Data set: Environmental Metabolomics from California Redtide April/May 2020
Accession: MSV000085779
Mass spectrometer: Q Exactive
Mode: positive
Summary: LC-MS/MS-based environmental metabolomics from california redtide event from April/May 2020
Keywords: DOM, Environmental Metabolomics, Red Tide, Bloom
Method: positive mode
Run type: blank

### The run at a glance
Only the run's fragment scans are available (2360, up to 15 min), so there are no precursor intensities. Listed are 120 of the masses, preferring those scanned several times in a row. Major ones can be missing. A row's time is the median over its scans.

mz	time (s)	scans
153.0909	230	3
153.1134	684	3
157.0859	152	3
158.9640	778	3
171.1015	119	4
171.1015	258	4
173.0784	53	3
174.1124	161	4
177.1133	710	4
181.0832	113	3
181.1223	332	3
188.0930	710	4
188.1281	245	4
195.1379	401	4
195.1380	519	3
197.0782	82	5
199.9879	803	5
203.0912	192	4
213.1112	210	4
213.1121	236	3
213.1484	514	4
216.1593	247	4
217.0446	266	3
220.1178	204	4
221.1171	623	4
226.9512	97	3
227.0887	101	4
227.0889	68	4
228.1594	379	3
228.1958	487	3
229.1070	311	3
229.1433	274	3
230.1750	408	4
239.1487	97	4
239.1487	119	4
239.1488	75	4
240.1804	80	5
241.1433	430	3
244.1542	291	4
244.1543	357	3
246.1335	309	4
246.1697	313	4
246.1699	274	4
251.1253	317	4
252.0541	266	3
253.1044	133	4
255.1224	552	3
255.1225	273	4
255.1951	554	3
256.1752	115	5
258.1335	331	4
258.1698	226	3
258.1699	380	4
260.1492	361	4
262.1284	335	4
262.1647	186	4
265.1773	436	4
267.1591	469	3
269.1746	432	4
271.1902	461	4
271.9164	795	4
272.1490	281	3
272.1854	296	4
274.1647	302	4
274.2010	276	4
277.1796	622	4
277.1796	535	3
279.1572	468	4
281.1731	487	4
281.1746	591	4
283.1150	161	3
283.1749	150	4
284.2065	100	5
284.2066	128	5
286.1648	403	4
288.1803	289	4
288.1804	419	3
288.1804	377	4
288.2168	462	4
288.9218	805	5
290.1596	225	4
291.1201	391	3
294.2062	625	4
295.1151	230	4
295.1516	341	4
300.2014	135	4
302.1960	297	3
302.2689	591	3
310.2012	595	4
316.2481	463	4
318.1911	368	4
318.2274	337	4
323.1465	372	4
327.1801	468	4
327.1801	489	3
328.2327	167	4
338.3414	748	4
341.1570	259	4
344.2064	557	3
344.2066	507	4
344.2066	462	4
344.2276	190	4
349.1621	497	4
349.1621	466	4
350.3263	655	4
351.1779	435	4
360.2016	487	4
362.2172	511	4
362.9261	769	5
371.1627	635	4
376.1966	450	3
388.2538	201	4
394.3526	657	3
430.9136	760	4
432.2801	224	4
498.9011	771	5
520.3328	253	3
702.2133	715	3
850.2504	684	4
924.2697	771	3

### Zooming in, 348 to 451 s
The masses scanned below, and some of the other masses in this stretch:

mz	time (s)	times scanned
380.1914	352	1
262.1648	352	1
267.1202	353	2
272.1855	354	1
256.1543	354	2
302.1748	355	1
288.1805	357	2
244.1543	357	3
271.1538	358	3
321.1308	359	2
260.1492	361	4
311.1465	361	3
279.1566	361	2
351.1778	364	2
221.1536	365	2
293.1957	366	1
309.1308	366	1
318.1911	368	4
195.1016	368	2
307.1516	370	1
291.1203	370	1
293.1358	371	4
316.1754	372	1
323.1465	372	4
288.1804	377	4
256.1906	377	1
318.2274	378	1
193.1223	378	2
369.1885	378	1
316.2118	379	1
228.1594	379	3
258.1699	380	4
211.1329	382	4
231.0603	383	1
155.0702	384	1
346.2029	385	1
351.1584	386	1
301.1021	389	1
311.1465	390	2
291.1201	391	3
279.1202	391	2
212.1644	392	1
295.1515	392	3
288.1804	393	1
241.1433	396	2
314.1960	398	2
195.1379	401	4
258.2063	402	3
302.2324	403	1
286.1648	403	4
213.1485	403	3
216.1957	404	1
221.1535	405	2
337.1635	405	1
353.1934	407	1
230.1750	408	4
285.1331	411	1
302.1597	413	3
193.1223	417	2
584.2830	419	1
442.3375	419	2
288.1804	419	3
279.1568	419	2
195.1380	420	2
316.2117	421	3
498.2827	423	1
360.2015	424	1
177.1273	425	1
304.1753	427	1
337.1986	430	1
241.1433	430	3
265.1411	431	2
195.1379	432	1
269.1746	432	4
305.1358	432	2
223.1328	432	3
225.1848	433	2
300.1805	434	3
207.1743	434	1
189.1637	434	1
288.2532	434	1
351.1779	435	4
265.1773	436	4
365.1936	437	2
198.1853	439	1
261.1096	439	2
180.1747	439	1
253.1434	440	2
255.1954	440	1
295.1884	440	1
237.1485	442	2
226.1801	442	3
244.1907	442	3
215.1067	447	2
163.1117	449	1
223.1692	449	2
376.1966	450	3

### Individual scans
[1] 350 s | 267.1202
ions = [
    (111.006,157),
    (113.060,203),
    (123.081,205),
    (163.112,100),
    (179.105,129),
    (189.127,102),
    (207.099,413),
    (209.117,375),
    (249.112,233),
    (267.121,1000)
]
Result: Composition C12H20NaO5+; not identified further. Another ion of the same compound would help confirm this. (p = 0.96).
Fragment ions:
- 267.121 = precursor
- 209.117 = C12H17O3+
- 207.099 = C10H16NaO3+ loss of C2H4O2
- 179.105 = C9H16NaO2+ loss of C3H4O3
- 163.112 = C11H15O+
- 113.060 = C6H9O2+ loss of C6H11NaO3
- 111.006 = C3H4NaO3+ loss of C9H16O2

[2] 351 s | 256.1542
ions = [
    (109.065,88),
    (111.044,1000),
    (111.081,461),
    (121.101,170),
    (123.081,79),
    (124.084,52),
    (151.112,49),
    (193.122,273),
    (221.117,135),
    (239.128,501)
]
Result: Composition C13H22NO4+; not identified further. (p = 1.00).
Fragment ions:
- 239.128 = C13H19O4+ loss of NH3
- 221.117 = C13H17O3+ loss of H2O + NH3
- 193.122 = C12H17O2+ loss of CH5NO2
- 151.112 = C10H15O+ loss of C3H7NO3
- 111.081 = C7H11O+ loss of C6H11NO3
- 111.044 = C6H7O2+ loss of C7H15NO2
- 109.065 = C7H9O+ loss of C6H13NO3

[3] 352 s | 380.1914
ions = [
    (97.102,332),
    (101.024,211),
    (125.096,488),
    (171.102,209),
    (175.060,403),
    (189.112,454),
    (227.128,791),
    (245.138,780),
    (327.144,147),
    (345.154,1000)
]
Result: Best ion formula, uncertain: C16H30NO9+.
Fragment ions:
- 345.154 = C16H25O8+ loss of H2O + NH3
- 327.144 = C16H23O7+ loss of 2 H2O + NH3
- 245.138 = C12H21O5+ loss of C4H9NO4
- 227.128 = C12H19O4+ loss of C4H11NO5
- 189.112 = C9H17O4+ loss of C7H13NO5
- 175.060 = C7H11O5+
- 171.102 = C9H15O3+
- 125.096 = C8H13O+
- 101.024 = C4H5O3+
- 97.102 = C7H13+

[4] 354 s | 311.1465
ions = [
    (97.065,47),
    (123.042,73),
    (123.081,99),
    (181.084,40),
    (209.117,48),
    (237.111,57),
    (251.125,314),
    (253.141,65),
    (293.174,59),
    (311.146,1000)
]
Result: Ion C14H24NaO6+, likely [M+Na]+ of C14H24O6; structure open. This scan alone may not settle the call. (p = 0.70).
Fragment ions:
- 311.146 = precursor
- 253.141 = C12H22NaO4+ loss of C2H2O2
- 251.125 = C12H20NaO4+ loss of C2H4O2
- 237.111 = C11H18NaO4+ loss of C3H6O2
- 181.084 = C8H14NaO3+ loss of C6H10O3
- 123.042 = C5H8NaO2+ loss of C9H16O4
- 97.065 = C6H9O+

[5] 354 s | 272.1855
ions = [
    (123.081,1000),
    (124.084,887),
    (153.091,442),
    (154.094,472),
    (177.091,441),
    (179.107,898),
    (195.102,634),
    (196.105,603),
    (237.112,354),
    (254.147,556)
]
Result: Ion C14H26NO4+, likely [M+NH4]+ of C14H22O4; structure open. (p = 0.96).
Fragment ions:
- 195.102 = C11H15O3+
- 179.107 = C11H15O2+
- 177.091 = C11H13O2+
- 153.091 = C9H13O2+ loss of C5H13NO2

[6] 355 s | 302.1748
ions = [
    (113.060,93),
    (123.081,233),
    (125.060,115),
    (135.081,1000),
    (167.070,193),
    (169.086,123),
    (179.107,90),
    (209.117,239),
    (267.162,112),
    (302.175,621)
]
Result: Ion C18H24NO3+, likely [M+NH4]+ of C18H20O3; structure open. (p = 0.99).
Fragment ions:
- 302.175 = precursor
- 267.162 = C18H21NO+•
- 209.117 = C12H17O3+ loss of C6H7N
- 179.107 = C11H15O2+ loss of C7H9NO
- 169.086 = C9H13O3+ loss of C9H11N
- 167.070 = C9H11O3+ loss of C9H13N
- 135.081 = C9H11O+ loss of C9H13NO2
- 125.060 = C7H9O2+ loss of C11H15NO
- 113.060 = C6H9O2+ loss of C12H15NO

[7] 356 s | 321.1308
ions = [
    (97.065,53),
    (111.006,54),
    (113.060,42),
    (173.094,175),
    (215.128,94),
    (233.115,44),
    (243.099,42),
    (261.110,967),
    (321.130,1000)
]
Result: Ion C15H22NaO6+, likely [M+Na]+ of C15H22O6; structure open. (p = 0.98).
Fragment ions:
- 321.130 = precursor
- 261.110 = C13H18NaO4+ loss of C2H4O2
- 233.115 = C12H18NaO3+ loss of C3H4O3
- 215.128 = C11H19O4+ loss of C4H3NaO2
- 173.094 = C10H14NaO+ loss of C5H8O5
- 113.060 = C6H9O2+
- 111.006 = C3H4NaO3+
- 97.065 = C6H9O+

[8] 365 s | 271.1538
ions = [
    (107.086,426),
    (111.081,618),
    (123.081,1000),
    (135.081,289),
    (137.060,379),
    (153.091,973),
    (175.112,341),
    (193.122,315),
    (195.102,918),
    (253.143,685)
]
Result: Elutes with scan 4, and together they fit one molecule, C14H24O6, as [M+Na]+ there and [M+H-H2O]+ here. The ion is then C14H23O5+.
Fragment ions:
- 253.143 = C14H21O4+ loss of H2O
- 195.102 = C11H15O3+ loss of C3H8O2
- 193.122 = C12H17O2+ loss of C2H6O3
- 175.112 = C12H15O+
- 153.091 = C9H13O2+ loss of C5H10O3
- 137.060 = C8H9O2+ loss of C6H14O3
- 135.081 = C9H11O+ loss of C5H12O4
- 111.081 = C7H11O+ loss of C7H12O4
- 107.086 = C8H11+ loss of C6H12O5

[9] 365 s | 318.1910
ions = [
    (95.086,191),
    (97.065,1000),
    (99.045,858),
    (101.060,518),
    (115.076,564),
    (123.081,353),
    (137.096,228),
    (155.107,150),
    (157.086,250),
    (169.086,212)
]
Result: Composition C15H28NO6+; not identified further. (p = 0.98).
Fragment ions:
- 169.086 = C9H13O3+ loss of C6H15NO3
- 157.086 = C8H13O3+ loss of C7H15NO3
- 155.107 = C9H15O2+ loss of C6H13NO4
- 115.076 = C6H11O2+
- 101.060 = C5H9O2+
- 99.045 = C5H7O2+
- 97.065 = C6H9O+
- 95.086 = C7H11+

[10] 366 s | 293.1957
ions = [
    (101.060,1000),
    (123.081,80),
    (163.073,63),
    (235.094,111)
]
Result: Ion C14H29O6+, likely [M+H]+ of C14H28O6; structure open. (p = 0.94).
Chance of each structure for C14H28O6 [M+H]+:
- CCC(=O)OCCOCCOCCOCCOC(C)C (in silico): 0.05
- CC(=O)OCC(C)OCC(C)OCC(C)OCC(C)O (in silico): 0.04
- CC(=O)OC(C)COC(C)COC(C)COC(C)CO (in silico): 0.03
- other: 0.88
Fragment ions:
- 101.060 = C5H9O2+ loss of C9H20O4

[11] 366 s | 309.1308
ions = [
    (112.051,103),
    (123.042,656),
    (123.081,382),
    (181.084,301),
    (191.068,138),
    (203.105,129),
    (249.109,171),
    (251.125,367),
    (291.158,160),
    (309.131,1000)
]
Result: Ion C14H22NaO6+, likely [M+Na]+ of C14H22O6; structure open. (p = 0.73).
Fragment ions:
- 309.131 = precursor
- 251.125 = C12H20NaO4+ loss of C2H2O2
- 203.105 = C11H16NaO2+ loss of C3H6O4
- 191.068 = C9H12NaO3+ loss of C5H10O3
- 181.084 = C8H14NaO3+ loss of C6H8O3
- 123.042 = C5H8NaO2+ loss of C9H14O4

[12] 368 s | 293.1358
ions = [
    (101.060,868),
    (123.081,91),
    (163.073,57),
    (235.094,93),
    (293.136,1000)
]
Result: Best ion formula, uncertain: C14H22NaO5+. (p = 0.51).
Fragment ions:
- 293.136 = precursor
- 235.094 = C11H16NaO4+ loss of C3H6O
- 163.073 = C8H12NaO2+ loss of C6H10O3
- 101.060 = C5H9O2+ loss of C9H13NaO3

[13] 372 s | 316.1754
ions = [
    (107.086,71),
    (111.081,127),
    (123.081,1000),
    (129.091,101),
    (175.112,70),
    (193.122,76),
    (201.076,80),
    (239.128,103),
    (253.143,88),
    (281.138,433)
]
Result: Ion C15H26NO6+, likely [M+NH4]+ of C15H22O6; structure open. (p = 0.99).
Fragment ions:
- 281.138 = C15H21O5+ loss of H2O + NH3
- 253.143 = C14H21O4+ loss of CH5NO2
- 239.128 = C13H19O4+ loss of C2H7NO2
- 201.076 = C9H13O5+ loss of C6H13NO
- 193.122 = C12H17O2+ loss of C3H9NO4
- 175.112 = C12H15O+
- 129.091 = C7H13O2+ loss of C8H13NO4
- 111.081 = C7H11O+
- 107.086 = C8H11+

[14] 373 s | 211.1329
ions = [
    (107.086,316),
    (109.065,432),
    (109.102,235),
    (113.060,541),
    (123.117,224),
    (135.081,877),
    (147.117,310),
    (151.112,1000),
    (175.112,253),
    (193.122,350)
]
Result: Level 3: related to the [M+H-H2O]+ ion of 3-hydroxy-4-decenoic acid, CCCCCC=CC(O)CC(=O)O, with +C2H2O (+42.0106 Da). That gives C12H19O3+. The link is tentative.
Fragment ions:
- 193.122 = C12H17O2+ loss of H2O
- 175.112 = C12H15O+ loss of 2 H2O
- 151.112 = C10H15O+ loss of C2H4O2
- 135.081 = C9H11O+ loss of C3H8O2
- 123.117 = C9H15+ loss of C3H4O3
- 113.060 = C6H9O2+ loss of C6H10O
- 109.102 = C8H13+ loss of C4H6O3
- 109.065 = C7H9O+ loss of C5H10O2
- 107.086 = C8H11+ loss of C4H8O3

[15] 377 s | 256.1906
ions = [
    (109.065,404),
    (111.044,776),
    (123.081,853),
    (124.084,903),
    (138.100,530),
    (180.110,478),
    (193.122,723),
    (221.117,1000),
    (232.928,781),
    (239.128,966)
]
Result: Ion C14H26NO3+, likely [M+NH4]+ of C14H22O3; structure open. Some main peaks are unassigned, so the spectrum may be mixed.

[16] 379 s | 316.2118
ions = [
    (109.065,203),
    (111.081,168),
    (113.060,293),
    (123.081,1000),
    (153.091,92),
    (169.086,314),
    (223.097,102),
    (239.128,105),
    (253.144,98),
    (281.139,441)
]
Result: Ion C16H30NO5+, likely [M+NH4]+ of C16H26O5; structure open. (p = 0.87).
Fragment ions:
- 253.144 = C14H21O4+
- 239.128 = C13H19O4+
- 169.086 = C9H13O3+ loss of C7H17NO2
- 153.091 = C9H13O2+ loss of C7H17NO3
- 113.060 = C6H9O2+
- 111.081 = C7H11O+
- 109.065 = C7H9O+

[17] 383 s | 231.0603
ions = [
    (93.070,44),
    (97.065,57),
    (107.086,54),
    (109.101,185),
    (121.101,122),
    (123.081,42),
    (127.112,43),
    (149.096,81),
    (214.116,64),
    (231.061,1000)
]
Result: No confident formula. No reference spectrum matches.

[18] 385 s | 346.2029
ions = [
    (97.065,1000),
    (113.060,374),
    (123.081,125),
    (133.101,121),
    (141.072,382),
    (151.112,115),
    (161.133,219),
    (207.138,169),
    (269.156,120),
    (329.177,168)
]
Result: Neutral losses: NH3 to 329.177. Fragments with one fitting formula: 161.133 C12H17+, 133.101 C10H13+, 113.060 C6H9O2+, 97.065 C6H9O+. No confident formula. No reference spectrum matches.

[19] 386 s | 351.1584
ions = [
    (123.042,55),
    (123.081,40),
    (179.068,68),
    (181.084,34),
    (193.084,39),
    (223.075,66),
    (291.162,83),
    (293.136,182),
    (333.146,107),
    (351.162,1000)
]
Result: No confident formula. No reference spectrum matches.

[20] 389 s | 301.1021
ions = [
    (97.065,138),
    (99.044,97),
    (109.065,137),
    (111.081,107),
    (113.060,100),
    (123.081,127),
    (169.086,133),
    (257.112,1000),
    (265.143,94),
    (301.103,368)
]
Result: Neutral losses: CO2 to 257.112. Fragments with one fitting formula: 113.060 C6H9O2+, 111.081 C7H11O+, 109.065 C7H9O+, 99.044 C5H7O2+, 97.065 C6H9O+. No confident formula. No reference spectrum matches.

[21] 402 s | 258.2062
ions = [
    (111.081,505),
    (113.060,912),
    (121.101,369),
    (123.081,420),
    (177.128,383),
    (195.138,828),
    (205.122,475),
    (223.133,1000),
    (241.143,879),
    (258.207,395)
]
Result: Fragments with one fitting formula: 113.060 C6H9O2+, 111.081 C7H11O+. No confident formula. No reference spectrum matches.

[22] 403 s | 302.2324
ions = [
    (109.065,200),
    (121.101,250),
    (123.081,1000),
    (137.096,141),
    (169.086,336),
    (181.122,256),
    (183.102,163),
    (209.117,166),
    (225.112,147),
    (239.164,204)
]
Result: Best ion formula, uncertain: C16H32NO4+. (p = 0.84).
Fragment ions:
- 239.164 = C14H23O3+
- 109.065 = C7H9O+

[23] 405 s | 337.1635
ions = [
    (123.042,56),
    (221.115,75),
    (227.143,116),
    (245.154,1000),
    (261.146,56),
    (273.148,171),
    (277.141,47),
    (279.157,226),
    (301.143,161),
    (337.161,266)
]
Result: Ion C18H25O6+, likely [M+H]+ of C18H24O6; structure open. This scan alone may not settle the call. (p = 0.75).
Chance of each structure for C18H24O6 [M+H]+:
- Dihydrotetrodecamycin, CC1OC(=O)C2=C1OC1C(O)C3(O)CCCCC3C(C)(C2=O)C1C: 0.16
- CC1C2OC(=O)C3C(=O)C(C)(O)OC2C2CCCCC2C1(C)C3=O: 0.05
- other: 0.79
Fragment ions:
- 301.143 = C18H21O4+ loss of 2 H2O
- 273.148 = C17H21O3+ loss of CH2O2 + H2O
- 245.154 = C16H21O2+ loss of C2H4O4
- 227.143 = C16H19O+ loss of C2H6O5

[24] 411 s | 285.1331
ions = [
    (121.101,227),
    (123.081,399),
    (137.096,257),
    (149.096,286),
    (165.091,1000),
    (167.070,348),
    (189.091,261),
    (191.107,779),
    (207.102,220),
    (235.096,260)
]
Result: Ion C14H21O6+, likely [M+H]+ of C14H20O6; structure open. (p = 0.89).
Fragment ions:
- 235.096 = C13H15O4+
- 207.102 = C12H15O3+ loss of C2H6O3
- 191.107 = C12H15O2+ loss of C2H6O4
- 189.091 = C12H13O2+
- 167.070 = C9H11O3+ loss of C5H10O3
- 165.091 = C10H13O2+ loss of C4H8O4
- 149.096 = C10H13O+ loss of C4H8O5

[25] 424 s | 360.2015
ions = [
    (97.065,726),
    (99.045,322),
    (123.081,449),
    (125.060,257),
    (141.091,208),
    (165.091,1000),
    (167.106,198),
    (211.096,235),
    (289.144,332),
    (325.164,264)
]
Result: Ion C17H30NO7+, likely [M+NH4]+ of C17H26O7; structure open. (p = 0.89).
Fragment ions:
- 289.144 = C17H21O4+
- 211.096 = C11H15O4+ loss of C6H15NO3
- 167.106 = C10H15O2+ loss of C7H15NO5
- 165.091 = C10H13O2+ loss of C7H17NO5
- 141.091 = C8H13O2+
- 125.060 = C7H9O2+
- 99.045 = C5H7O2+
- 97.065 = C6H9O+

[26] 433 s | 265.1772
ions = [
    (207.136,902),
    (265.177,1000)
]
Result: Composition C14H26NaO3+; not identified further. (p = 0.95).
Fragment ions:
- 265.177 = precursor
- 207.136 = C11H20NaO2+ loss of C3H6O

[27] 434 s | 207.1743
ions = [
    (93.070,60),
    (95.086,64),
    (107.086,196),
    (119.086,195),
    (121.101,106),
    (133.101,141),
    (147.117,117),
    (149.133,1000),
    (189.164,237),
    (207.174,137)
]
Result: Composition C14H23O+; not identified further. (p = 1.00).
Fragment ions:
- 207.174 = precursor
- 189.164 = C14H21+ loss of H2O
- 149.133 = C11H17+ loss of C3H6O
- 147.117 = C11H15+ loss of C3H8O
- 133.101 = C10H13+ loss of C4H10O
- 119.086 = C9H11+ loss of C5H12O
- 107.086 = C8H11+ loss of C6H12O
- 95.086 = C7H11+ loss of C7H12O
- 93.070 = C7H9+ loss of C7H14O

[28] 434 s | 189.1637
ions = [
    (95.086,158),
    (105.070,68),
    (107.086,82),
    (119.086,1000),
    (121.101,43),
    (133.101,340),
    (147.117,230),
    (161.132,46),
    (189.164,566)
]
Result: Composition C14H21+; not identified further. (p = 1.00).
Fragment ions:
- 189.164 = precursor
- 161.132 = C12H17+ loss of C2H4
- 147.117 = C11H15+ loss of C3H6
- 133.101 = C10H13+ loss of C4H8
- 119.086 = C9H11+ loss of C5H10
- 107.086 = C8H11+ loss of C6H10
- 105.070 = C8H9+ loss of C6H12
- 95.086 = C7H11+ loss of C7H10

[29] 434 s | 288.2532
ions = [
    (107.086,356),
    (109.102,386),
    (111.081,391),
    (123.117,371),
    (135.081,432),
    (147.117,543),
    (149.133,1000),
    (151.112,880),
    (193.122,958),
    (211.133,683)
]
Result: No confident formula. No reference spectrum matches.

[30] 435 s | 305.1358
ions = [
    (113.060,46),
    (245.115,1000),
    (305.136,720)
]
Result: Ion C15H22NaO5+, likely [M+Na]+ of C15H22O5; structure open. (p = 0.95).
Fragment ions:
- 305.136 = precursor
- 245.115 = C13H18NaO3+ loss of C2H4O2
- 113.060 = C6H9O2+ loss of C9H13NaO3

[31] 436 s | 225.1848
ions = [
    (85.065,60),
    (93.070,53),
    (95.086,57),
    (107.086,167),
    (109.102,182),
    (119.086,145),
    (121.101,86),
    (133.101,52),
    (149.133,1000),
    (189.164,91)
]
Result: Ion C14H25O2+, likely [M+H]+ of C14H24O2; structure open. (p = 0.74).
Fragment ions:
- 189.164 = C14H21+ loss of 2 H2O
- 149.133 = C11H17+ loss of C3H8O2
- 119.086 = C9H11+
- 109.102 = C8H13+ loss of C6H12O2
- 107.086 = C8H11+ loss of C6H14O2
- 95.086 = C7H11+ loss of C7H14O2
- 93.070 = C7H9+ loss of C7H16O2
- 85.065 = C5H9O+ loss of C9H16O

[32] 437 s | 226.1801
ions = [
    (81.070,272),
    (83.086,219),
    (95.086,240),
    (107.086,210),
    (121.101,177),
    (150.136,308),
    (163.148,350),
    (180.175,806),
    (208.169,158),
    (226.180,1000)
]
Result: Composition C13H24NO2+; not identified further. (p = 1.00).
Chance of each structure:
- 13-amino-13-oxotridecanoic acid, NC(=O)CCCCCCCCCCCC(=O)O as [M+H-H2O]+ (in silico): 0.09
- azacyclotetradecane-2,14-dione, O=C1CCCCCCCCCCCC(=O)N1 as [M+H]+: 0.03
- 12-(methylamino)-12-oxododecanoic acid, CNC(=O)CCCCCCCCCCC(=O)O as [M+H-H2O]+: 0.03
- other: 0.85
Fragment ions:
- 226.180 = precursor
- 208.169 = C13H22NO+ loss of H2O
- 180.175 = C12H22N+ loss of CH2O2
- 163.148 = C12H19+ loss of CH5NO2
- 107.086 = C8H11+ loss of C5H13NO2
- 95.086 = C7H11+ loss of C6H13NO2
- 83.086 = C6H11+ loss of C7H13NO2
- 81.070 = C6H9+ loss of C7H15NO2

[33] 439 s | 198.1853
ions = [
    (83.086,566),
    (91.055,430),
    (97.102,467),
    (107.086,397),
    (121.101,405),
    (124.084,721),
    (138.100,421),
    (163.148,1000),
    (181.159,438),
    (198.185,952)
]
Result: Composition C12H24NO+; not identified further. (p = 1.00).
Fragment ions:
- 198.185 = precursor
- 181.159 = C12H21O+ loss of NH3
- 163.148 = C12H19+ loss of H2O + NH3
- 107.086 = C8H11+
- 97.102 = C7H13+ loss of C5H11NO
- 91.055 = C7H7+
- 83.086 = C6H11+ loss of C6H13NO

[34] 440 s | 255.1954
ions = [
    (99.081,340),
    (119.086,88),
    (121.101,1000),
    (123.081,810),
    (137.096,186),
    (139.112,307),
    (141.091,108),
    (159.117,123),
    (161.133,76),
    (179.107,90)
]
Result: Composition C15H27O3+; not identified further. (p = 1.00).
Fragment ions:
- 161.133 = C12H17+
- 159.117 = C12H15+
- 141.091 = C8H13O2+ loss of C7H14O
- 139.112 = C9H15O+ loss of C6H12O2
- 119.086 = C9H11+
- 99.081 = C6H11O+ loss of C9H16O2

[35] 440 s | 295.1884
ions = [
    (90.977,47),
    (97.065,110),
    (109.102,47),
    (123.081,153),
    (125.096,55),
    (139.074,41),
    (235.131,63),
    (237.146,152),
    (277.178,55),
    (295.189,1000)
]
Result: Neutral losses: H2O to 277.178. Fragments with one fitting formula: 125.096 C8H13O+, 109.102 C8H13+, 97.065 C6H9O+. No confident formula. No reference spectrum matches.

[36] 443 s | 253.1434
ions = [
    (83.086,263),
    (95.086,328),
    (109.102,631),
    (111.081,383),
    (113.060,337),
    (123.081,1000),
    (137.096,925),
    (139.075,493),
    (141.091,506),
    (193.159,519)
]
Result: Composition C14H21O4+; not identified further. (p = 0.99).
Fragment ions:
- 141.091 = C8H13O2+ loss of C6H8O2
- 139.075 = C8H11O2+ loss of C6H10O2
- 113.060 = C6H9O2+ loss of C8H12O2
- 111.081 = C7H11O+ loss of C7H10O3
- 109.102 = C8H13+ loss of C6H8O4
- 95.086 = C7H11+ loss of C7H10O4
- 83.086 = C6H11+ loss of C8H10O4

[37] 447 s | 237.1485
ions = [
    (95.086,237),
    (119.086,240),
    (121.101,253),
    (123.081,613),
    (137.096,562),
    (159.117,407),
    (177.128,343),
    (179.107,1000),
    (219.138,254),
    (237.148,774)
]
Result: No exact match. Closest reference: Walleminone, C=C1CC(O)C(O)C(C)C(=O)CC2C1CC2(C)C ([M+H]+ 253.1798), shifted by -16.0313 (-CH4). That gives C14H20O3 ([M+H]+). Treat the relationship as a lead only.
Fragment ions:
- 237.148 = precursor
- 219.138 = C14H19O2+ loss of H2O
- 179.107 = C11H15O2+ loss of C3H6O
- 177.128 = C12H17O+ loss of C2H4O2
- 159.117 = C12H15+ loss of C2H6O3
- 119.086 = C9H11+ loss of C5H10O3
- 95.086 = C7H11+ loss of C7H10O3

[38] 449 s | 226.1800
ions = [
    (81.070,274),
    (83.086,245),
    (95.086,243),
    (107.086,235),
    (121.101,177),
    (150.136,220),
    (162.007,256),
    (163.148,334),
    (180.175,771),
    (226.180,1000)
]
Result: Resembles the [M+H-H2O]+ spectrum of Brassylic acid (O=C(O)CCCCCCCCCCCC(=O)O, m/z 227.1642); the precursor differs by +HN -O. That gives C13H24NO2+. Treat the relationship as a lead only.
Fragment ions:
- 226.180 = precursor
- 180.175 = C12H22N+ loss of CH2O2
- 163.148 = C12H19+ loss of CH5NO2
- 107.086 = C8H11+ loss of C5H13NO2
- 95.086 = C7H11+ loss of C6H13NO2
- 83.086 = C6H11+ loss of C7H13NO2
- 81.070 = C6H9+ loss of C7H15NO2

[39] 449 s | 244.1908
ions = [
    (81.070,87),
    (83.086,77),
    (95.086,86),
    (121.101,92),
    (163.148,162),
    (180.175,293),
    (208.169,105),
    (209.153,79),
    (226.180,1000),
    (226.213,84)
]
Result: Ion C13H26NO3+, likely [M+H]+ of C13H25NO3; structure open. (p = 0.97).
Chance of each structure for C13H25NO3 [M+H]+:
- 13-amino-13-oxotridecanoic acid, NC(=O)CCCCCCCCCCCC(=O)O (in silico): 0.21
- other: 0.79
Fragment ions:
- 226.180 = C13H24NO2+ loss of H2O
- 209.153 = C13H21O2+ loss of H2O + NH3
- 208.169 = C13H22NO+ loss of 2 H2O
- 180.175 = C12H22N+ loss of CH2O2 + H2O
- 163.148 = C12H19+
- 95.086 = C7H11+ loss of C6H15NO3
- 83.086 = C6H11+ loss of C7H15NO3
- 81.070 = C6H9+ loss of C7H17NO3

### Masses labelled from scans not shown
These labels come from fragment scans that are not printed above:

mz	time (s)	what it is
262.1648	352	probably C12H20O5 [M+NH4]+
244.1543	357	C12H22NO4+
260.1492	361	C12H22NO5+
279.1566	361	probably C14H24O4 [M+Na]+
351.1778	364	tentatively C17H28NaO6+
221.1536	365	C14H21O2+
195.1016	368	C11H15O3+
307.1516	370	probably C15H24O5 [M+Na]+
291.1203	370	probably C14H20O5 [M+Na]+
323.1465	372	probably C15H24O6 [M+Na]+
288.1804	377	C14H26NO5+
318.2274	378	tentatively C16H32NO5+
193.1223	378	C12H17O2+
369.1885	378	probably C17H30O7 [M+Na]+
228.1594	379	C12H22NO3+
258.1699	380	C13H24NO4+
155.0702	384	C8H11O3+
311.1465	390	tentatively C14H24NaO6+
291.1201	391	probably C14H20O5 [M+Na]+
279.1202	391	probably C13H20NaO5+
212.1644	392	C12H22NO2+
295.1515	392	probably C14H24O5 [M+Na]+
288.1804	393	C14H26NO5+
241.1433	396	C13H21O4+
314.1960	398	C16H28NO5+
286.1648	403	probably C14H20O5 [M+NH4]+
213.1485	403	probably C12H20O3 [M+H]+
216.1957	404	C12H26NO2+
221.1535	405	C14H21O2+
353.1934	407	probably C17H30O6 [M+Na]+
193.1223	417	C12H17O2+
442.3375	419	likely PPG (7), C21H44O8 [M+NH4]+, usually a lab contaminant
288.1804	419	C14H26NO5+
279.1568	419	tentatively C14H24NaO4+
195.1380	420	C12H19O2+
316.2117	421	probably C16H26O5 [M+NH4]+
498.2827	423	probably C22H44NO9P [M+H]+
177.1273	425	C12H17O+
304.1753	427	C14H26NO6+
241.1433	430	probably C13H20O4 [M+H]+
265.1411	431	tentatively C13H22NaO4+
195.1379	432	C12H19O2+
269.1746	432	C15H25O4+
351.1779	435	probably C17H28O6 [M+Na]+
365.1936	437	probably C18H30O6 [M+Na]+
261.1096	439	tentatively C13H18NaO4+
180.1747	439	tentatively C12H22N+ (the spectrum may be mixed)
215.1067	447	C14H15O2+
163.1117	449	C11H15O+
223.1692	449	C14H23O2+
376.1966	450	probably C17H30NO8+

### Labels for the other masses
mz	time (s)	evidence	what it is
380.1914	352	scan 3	tentatively C16H30NO9+
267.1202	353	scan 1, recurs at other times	probably C12H20NaO5+ (perhaps background, or a peak's tail)
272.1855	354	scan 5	probably C14H22O4 [M+NH4]+
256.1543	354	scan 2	C13H22NO4+
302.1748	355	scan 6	probably C18H20O3 [M+NH4]+
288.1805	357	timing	probably [M+NH4]+ of the molecule that gives 271.1538 (C14H22O5)
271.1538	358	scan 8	probably C14H22O5 [M+H]+
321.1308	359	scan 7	probably C15H22O6 [M+Na]+
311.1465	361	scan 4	probably C14H24O6 [M+Na]+
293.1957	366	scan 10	probably C14H28O6 [M+H]+
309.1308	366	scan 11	probably C14H22O6 [M+Na]+
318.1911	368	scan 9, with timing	probably [M+NH4]+ of the molecule that gives 323.1465 (C15H24O6)
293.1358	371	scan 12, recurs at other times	tentatively C14H22NaO5+ (perhaps background, or a peak's tail)
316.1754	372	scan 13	probably C15H22O6 [M+NH4]+
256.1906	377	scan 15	probably C14H22O3 [M+NH4]+ (the spectrum may be mixed)
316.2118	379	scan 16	probably C16H26O5 [M+NH4]+
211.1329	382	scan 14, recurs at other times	C12H19O3+ (perhaps background, or a peak's tail)
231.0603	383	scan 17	not assigned
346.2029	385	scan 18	not assigned
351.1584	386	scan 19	not assigned
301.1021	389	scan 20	not assigned
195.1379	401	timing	probably [M+H-H2O]+ of the molecule that gives 213.1485 (C12H20O3)
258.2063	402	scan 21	not assigned
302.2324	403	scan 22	tentatively C16H32NO4+
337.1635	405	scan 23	probably C18H24O6 [M+H]+
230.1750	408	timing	probably [M+NH4]+ of the molecule that gives 213.1485 (C12H20O3)
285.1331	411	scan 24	probably C14H20O6 [M+H]+
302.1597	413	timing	probably [M+NH4]+ of the molecule that gives 285.1331 (C14H20O6)
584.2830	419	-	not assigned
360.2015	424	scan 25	probably C17H26O7 [M+NH4]+
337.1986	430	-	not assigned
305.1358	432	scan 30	probably C15H22O5 [M+Na]+
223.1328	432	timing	probably [M+H-H2O]+ of the molecule that gives 241.1433 (C13H20O4)
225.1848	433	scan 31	probably C14H24O2 [M+H]+
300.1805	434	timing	probably [M+NH4]+ of the molecule that gives 305.1358 (C15H22O5)
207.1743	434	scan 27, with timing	probably [M+H-H2O]+ of the molecule that gives 225.1848 (C14H24O2)
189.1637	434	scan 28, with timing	probably [M+H-2H2O]+ of the molecule that gives 225.1848 (C14H24O2)
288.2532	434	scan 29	not assigned
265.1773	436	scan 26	C14H26NaO3+
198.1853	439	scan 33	C12H24NO+
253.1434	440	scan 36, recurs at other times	C14H21O4+ (perhaps background, or a peak's tail)
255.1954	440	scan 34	C15H27O3+
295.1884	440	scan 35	not assigned
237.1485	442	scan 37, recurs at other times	probably C14H20O3 [M+H]+ (perhaps background, or a peak's tail)
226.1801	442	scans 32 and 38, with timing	probably [M+H-H2O]+ of the molecule that gives 244.1907 (C13H25NO3)
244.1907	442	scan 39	probably C13H25NO3 [M+H]+

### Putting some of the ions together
- At 358 s, 2 masses probably come from one molecule, C14H22O5: 271.1538 [M+H]+ and 288.1805 [M+NH4]+.
- At 372 s, 2 masses probably come from one molecule, C15H24O6: 323.1465 [M+Na]+ and 318.1911 [M+NH4]+.
- At 403 s, 3 masses probably come from one molecule, C12H20O3: 213.1485 [M+H]+, 230.1750 [M+NH4]+ and 195.1379 [M+H-H2O]+.
- At 411 s, 2 masses probably come from one molecule, C14H20O6: 285.1331 [M+H]+ and 302.1597 [M+NH4]+.
- At 430 s, 2 masses probably come from one molecule, C13H20O4: 241.1433 [M+H]+ and 223.1328 [M+H-H2O]+.
- At 432 s, 2 masses probably come from one molecule, C15H22O5: 305.1358 [M+Na]+ and 300.1805 [M+NH4]+.
- At 433 s, 3 masses probably come from one molecule, C14H24O2: 225.1848 [M+H]+, 207.1743 [M+H-H2O]+ and 189.1637 [M+H-2H2O]+.
- At 442 s, 2 masses probably come from one molecule, C13H25NO3: 244.1907 [M+H]+ and 226.1801 [M+H-H2O]+.